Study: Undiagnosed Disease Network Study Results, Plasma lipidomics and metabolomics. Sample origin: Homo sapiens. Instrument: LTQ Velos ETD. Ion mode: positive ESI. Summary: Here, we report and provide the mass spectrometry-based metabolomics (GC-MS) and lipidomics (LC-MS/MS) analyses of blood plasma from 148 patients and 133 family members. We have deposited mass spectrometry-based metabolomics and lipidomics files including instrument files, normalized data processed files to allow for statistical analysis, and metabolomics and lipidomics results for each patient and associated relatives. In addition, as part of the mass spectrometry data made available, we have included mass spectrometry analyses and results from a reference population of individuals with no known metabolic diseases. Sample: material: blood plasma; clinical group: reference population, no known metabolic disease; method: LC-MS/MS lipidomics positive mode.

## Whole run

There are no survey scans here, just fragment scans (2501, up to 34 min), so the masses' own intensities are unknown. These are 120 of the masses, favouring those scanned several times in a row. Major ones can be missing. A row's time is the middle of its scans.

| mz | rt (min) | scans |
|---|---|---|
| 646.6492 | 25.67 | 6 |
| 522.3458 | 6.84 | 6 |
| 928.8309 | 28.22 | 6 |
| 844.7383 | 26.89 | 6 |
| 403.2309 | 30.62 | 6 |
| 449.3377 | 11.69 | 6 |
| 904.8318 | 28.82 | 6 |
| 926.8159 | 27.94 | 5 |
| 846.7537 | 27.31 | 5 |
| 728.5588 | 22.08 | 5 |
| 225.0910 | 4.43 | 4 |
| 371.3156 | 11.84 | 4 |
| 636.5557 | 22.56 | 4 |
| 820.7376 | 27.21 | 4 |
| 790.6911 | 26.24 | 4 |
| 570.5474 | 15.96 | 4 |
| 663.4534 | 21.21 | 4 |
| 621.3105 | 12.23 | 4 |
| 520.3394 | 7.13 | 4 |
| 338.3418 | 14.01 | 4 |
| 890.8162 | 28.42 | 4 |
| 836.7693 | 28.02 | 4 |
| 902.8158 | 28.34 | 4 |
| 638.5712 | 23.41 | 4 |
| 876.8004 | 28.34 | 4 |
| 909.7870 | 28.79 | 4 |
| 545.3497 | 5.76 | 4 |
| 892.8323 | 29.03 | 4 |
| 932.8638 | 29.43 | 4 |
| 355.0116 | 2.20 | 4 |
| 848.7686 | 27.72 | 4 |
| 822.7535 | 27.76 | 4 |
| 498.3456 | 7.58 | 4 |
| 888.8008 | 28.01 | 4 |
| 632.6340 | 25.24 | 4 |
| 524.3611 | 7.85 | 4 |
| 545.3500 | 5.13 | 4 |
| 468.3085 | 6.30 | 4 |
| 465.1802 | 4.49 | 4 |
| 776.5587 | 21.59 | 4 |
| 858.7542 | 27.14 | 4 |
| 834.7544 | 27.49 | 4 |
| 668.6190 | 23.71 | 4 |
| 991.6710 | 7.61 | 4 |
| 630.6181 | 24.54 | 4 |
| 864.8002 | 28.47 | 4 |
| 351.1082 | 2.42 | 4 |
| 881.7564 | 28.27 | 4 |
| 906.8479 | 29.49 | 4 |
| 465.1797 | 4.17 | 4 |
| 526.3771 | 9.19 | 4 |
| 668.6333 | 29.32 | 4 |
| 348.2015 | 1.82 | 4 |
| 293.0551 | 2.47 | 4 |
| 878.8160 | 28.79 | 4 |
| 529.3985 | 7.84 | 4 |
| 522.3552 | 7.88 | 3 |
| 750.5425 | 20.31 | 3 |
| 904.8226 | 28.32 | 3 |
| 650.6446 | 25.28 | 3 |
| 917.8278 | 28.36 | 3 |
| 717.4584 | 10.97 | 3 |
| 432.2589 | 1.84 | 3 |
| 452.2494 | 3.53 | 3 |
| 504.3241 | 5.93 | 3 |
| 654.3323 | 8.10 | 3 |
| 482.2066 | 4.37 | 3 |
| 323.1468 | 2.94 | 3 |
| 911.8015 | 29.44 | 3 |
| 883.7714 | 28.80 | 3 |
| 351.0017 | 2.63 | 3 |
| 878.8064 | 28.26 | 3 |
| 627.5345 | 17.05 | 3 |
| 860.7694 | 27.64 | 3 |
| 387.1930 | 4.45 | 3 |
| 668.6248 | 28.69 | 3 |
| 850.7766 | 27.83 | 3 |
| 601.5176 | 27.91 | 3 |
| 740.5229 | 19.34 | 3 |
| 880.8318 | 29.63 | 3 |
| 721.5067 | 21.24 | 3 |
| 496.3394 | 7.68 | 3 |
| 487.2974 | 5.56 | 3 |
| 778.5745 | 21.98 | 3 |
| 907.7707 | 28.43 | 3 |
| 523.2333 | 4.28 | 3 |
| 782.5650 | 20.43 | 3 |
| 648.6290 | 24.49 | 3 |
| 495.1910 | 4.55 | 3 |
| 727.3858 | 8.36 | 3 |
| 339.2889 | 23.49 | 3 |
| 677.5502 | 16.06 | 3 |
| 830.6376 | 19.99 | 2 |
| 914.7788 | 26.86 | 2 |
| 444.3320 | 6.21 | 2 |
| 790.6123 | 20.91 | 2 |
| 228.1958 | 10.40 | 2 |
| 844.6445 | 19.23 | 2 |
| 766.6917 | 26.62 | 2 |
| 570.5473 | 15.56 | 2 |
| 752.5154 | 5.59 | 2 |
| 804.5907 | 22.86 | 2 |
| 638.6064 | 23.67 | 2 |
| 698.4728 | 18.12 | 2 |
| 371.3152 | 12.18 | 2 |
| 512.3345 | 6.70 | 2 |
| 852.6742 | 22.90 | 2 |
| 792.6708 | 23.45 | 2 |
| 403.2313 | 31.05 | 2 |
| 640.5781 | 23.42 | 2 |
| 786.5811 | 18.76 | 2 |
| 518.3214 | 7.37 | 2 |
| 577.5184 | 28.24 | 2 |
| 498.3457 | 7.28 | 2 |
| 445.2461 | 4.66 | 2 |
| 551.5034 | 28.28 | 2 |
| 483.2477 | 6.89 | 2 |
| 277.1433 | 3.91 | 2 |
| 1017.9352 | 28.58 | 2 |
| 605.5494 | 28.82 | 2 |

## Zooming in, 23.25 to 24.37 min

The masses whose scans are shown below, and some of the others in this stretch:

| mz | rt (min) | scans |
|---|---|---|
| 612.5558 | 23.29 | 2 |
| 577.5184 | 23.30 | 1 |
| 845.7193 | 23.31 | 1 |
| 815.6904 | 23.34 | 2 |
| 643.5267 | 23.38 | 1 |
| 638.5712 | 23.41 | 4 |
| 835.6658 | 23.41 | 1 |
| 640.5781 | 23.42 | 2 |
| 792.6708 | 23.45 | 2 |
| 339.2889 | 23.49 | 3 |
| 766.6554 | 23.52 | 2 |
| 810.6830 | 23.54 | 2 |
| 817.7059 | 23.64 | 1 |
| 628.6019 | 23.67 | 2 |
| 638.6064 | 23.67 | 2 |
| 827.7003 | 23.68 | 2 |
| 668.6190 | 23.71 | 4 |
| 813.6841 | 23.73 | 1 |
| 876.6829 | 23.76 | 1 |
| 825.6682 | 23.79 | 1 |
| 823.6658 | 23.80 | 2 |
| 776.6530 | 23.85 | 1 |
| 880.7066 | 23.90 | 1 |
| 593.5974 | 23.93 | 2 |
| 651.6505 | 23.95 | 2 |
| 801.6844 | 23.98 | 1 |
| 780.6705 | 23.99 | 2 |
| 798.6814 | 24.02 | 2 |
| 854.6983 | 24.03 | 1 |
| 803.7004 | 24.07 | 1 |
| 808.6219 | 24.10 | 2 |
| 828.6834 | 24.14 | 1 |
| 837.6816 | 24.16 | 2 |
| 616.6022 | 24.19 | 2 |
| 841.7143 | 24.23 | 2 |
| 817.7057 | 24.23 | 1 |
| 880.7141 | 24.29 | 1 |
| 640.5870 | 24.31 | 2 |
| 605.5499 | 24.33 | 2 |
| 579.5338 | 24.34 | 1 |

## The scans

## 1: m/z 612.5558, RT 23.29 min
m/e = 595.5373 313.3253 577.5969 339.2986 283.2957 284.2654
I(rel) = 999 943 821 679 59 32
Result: Composition C37H74NO5+; not identified further. This scan alone may not settle the call.

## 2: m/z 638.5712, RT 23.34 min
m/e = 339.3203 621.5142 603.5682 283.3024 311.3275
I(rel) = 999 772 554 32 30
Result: Best ion formula, uncertain: C39H76NO5+. This scan alone may not settle the call. Much of the strong signal is not assigned to this ion.

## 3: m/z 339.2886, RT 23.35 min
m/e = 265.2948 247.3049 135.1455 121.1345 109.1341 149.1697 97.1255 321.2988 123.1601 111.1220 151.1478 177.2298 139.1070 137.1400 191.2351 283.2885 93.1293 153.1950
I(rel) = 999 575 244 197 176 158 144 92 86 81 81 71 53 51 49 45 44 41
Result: Best ion formula, uncertain: C21H39O3+. This scan alone may not settle the call.

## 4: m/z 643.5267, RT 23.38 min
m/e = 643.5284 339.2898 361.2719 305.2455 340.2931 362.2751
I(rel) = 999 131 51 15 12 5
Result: C39H72NaO5+; most likely C39H72O5 as [M+Na]+. No structure assigned. Likely class: Glycerolipids.
Peak formulas, by exact mass:
- 305.2455 C18H34NaO2+
- 339.2898 C21H39O3+
- 361.2719 C21H38NaO3+
- 643.5284 C39H72NaO5+ (precursor)

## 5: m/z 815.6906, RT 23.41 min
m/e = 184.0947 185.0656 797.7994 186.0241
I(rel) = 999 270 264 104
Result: Best ion formula, uncertain: C47H94N2O6P+. What was isolated is the M+2 isotope of that ion.

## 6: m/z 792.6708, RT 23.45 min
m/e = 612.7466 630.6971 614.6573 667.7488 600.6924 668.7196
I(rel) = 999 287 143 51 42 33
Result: Composition C48H90NO7+; not identified further. This scan alone may not settle the call. Much of the strong signal is not assigned to this ion.

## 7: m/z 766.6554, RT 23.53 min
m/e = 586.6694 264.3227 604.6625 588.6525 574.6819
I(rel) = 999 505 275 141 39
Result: Composition C46H88NO7+; not identified further. This scan alone may not settle the call. Much of the strong signal is not assigned to this ion.

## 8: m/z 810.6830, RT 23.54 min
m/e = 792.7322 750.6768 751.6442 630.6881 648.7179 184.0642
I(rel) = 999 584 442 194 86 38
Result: Best ion formula, uncertain: C48H92NO8+. This scan alone may not settle the call.

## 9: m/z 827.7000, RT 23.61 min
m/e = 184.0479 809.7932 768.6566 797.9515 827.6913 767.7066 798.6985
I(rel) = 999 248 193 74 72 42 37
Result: Best ion formula, uncertain: C48H96N2O6P+. This scan alone may not settle the call.

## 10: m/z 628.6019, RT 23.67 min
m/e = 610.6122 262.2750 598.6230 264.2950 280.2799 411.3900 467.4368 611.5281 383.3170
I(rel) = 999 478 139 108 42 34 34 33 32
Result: Composition C42H78NO2+; not identified further. This scan alone may not settle the call. Much of the strong signal is not assigned to this ion.

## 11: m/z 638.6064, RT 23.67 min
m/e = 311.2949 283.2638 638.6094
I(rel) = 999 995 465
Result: Best ion formula, uncertain: C40H80NO4+.
Peak formulas, by exact mass:
- 283.2638 C18H35O2+
- 311.2949 C20H39O2+
- 638.6094 C40H80NO4+ (precursor)

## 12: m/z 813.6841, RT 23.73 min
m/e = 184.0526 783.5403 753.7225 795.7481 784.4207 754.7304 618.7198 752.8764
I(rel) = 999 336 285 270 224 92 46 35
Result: Best ion formula, uncertain: C47H94N2O6P+. This scan alone may not settle the call.

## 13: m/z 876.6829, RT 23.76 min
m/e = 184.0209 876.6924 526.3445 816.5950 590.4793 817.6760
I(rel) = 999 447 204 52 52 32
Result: Best ion formula, uncertain: C52H95NO7P+. This scan alone may not settle the call.

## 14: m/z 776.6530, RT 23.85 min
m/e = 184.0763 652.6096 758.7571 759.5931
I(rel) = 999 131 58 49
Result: Probably PC O-36:0, C44H90NO7P, as [M+H]+.
Peak formulas, by exact mass:
- 184.0763 C12H10NO+

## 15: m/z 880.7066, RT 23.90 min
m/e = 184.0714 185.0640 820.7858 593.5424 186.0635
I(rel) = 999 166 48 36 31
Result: Best ion formula, uncertain: C52H97NO7P+. What was isolated is the M+2 isotope of that ion.

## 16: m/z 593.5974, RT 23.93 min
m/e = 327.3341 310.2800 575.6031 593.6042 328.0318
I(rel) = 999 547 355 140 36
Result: Best ion formula, uncertain: C38H77N2O2+.

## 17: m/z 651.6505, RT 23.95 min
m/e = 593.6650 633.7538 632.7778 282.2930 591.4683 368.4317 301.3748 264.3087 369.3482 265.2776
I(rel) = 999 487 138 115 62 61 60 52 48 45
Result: Reads as inorganic or metal-containing ion. This scan alone may not settle the call.

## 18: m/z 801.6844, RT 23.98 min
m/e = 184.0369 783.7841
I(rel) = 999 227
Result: Best ion formula, uncertain: C46H94N2O6P+. This scan alone may not settle the call.
Peak formulas, by exact mass:
- 184.0369 C4H11NO5P+

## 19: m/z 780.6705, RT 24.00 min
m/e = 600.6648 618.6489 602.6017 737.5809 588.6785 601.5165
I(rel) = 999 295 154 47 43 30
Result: Composition C47H90NO7+; not identified further. This scan alone may not settle the call.

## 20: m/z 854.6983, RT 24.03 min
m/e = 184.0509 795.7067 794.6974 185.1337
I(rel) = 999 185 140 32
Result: Best ion formula, uncertain: C50H97NO7P+. This scan alone may not settle the call.

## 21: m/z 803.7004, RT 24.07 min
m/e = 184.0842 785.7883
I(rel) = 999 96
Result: Tentatively the lipid SM 41:0;O2 (C46H95N2O6P, [M+H]+). This scan alone may not settle the call.
Peak formulas, by exact mass:
- 184.0842 C8H12N2O3+•

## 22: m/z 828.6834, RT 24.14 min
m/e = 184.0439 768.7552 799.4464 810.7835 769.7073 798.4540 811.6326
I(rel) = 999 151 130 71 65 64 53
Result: Composition C48H95NO7P+; not identified further. This scan alone may not settle the call.

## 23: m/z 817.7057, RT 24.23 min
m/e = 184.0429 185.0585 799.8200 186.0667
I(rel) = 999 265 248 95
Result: Best ion formula, uncertain: C47H96N2O6P+. What was isolated is the M+2 isotope of that ion.

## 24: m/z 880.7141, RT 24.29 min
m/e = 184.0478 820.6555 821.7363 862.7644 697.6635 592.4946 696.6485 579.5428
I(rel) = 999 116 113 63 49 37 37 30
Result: Best ion formula, uncertain: C52H99NO7P+. This scan alone may not settle the call.

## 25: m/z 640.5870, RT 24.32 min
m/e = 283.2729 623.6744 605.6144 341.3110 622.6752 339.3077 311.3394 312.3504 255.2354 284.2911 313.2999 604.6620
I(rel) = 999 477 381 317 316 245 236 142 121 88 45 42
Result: Composition C39H78NO5+; not identified further. Much of the strong signal is not assigned to this ion.

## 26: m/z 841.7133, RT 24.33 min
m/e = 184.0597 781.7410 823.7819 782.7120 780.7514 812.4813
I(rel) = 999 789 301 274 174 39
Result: Best ion formula, uncertain: C49H98N2O6P+. This scan alone may not settle the call.

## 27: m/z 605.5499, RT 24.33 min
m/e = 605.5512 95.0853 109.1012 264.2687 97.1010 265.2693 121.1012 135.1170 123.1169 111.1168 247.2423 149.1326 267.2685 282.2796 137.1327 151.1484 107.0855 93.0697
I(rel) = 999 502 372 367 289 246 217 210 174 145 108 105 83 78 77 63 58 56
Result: Best ion formula, uncertain: C39H73O4+.
Peak formulas, by exact mass:
- 93.0697 C7H9+
- 95.0853 C7H11+
- 97.1010 C7H13+
- 107.0855 C8H11+
- 109.1012 C8H13+
- 111.1168 C8H15+
- 121.1012 C9H13+
- 123.1169 C9H15+
- 135.1170 C10H15+
- 137.1327 C10H17+
- 149.1326 C11H17+
- 151.1484 C11H19+
- 247.2423 C18H31+
- 267.2685 C18H35O+
- 605.5512 C39H73O4+ (precursor)

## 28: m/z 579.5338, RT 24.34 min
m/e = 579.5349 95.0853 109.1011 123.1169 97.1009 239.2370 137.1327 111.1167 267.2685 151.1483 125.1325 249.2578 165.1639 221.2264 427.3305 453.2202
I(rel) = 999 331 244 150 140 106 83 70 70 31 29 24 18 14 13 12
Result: Best ion formula, uncertain: C37H71O4+.
Peak formulas, by exact mass:
- 95.0853 C7H11+
- 97.1009 C7H13+
- 109.1011 C8H13+
- 111.1167 C8H15+
- 123.1169 C9H15+
- 125.1325 C9H17+
- 137.1327 C10H17+
- 151.1483 C11H19+
- 165.1639 C12H21+
- 221.2264 C16H29+
- 239.2370 C16H31O+
- 249.2578 C18H33+
- 267.2685 C18H35O+
- 579.5349 C37H71O4+ (precursor)

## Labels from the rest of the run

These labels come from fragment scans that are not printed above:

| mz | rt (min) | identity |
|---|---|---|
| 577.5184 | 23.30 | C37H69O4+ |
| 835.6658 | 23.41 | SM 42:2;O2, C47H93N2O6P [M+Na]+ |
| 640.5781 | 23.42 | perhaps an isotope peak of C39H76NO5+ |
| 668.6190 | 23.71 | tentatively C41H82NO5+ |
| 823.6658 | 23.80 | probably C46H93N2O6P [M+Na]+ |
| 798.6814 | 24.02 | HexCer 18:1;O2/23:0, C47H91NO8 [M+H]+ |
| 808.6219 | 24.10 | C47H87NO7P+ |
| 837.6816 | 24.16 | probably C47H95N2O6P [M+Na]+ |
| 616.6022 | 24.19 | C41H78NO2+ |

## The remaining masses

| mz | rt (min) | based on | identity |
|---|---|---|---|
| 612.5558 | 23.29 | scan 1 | probably C37H74NO5+ |
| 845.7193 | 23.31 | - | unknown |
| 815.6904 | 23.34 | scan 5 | perhaps an isotope peak of C47H94N2O6P+ |
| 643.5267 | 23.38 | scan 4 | probably C39H72O5 [M+Na]+ |
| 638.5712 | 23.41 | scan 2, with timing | probably [M+NH4]+ of the molecule that gives 643.5267 (C39H72O5) |
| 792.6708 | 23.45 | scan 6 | probably C48H90NO7+ (the spectrum may be mixed) |
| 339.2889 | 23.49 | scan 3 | tentatively C21H39O3+ |
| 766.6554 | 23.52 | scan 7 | probably C46H88NO7+ (the spectrum may be mixed) |
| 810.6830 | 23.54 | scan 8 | tentatively C48H92NO8+ |
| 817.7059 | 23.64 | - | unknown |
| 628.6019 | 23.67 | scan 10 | probably C42H78NO2+ (the spectrum may be mixed) |
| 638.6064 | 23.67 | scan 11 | tentatively C40H80NO4+ |
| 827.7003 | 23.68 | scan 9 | tentatively C48H96N2O6P+ |
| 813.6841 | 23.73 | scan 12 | tentatively C47H94N2O6P+ |
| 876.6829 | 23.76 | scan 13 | tentatively C52H95NO7P+ |
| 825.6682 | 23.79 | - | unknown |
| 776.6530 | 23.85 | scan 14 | likely PC O-36:0, C44H90NO7P [M+H]+ |
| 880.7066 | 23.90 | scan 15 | perhaps an isotope peak of C52H97NO7P+ |
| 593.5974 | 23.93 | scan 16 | tentatively C38H77N2O2+ |
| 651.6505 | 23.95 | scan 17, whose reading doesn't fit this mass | unknown |
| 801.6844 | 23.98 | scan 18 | tentatively C46H94N2O6P+ |
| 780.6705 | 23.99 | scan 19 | probably C47H90NO7+ |
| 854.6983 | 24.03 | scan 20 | tentatively C50H97NO7P+ |
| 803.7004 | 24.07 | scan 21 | tentatively SM 41:0;O2, C46H95N2O6P [M+H]+ |
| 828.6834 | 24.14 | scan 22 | probably C48H95NO7P+ |
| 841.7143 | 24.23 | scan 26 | tentatively C49H98N2O6P+ |
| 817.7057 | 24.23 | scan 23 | perhaps an isotope peak of C47H96N2O6P+ |
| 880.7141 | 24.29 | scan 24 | tentatively C52H99NO7P+ |
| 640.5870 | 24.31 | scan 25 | probably C39H78NO5+ (the spectrum may be mixed) |
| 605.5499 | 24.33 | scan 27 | tentatively C39H73O4+ |
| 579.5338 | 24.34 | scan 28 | tentatively C37H71O4+ |

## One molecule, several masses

- At 23.38 min, 2 masses probably come from one molecule, C39H72O5: 643.5267 [M+Na]+ and 638.5712 [M+NH4]+.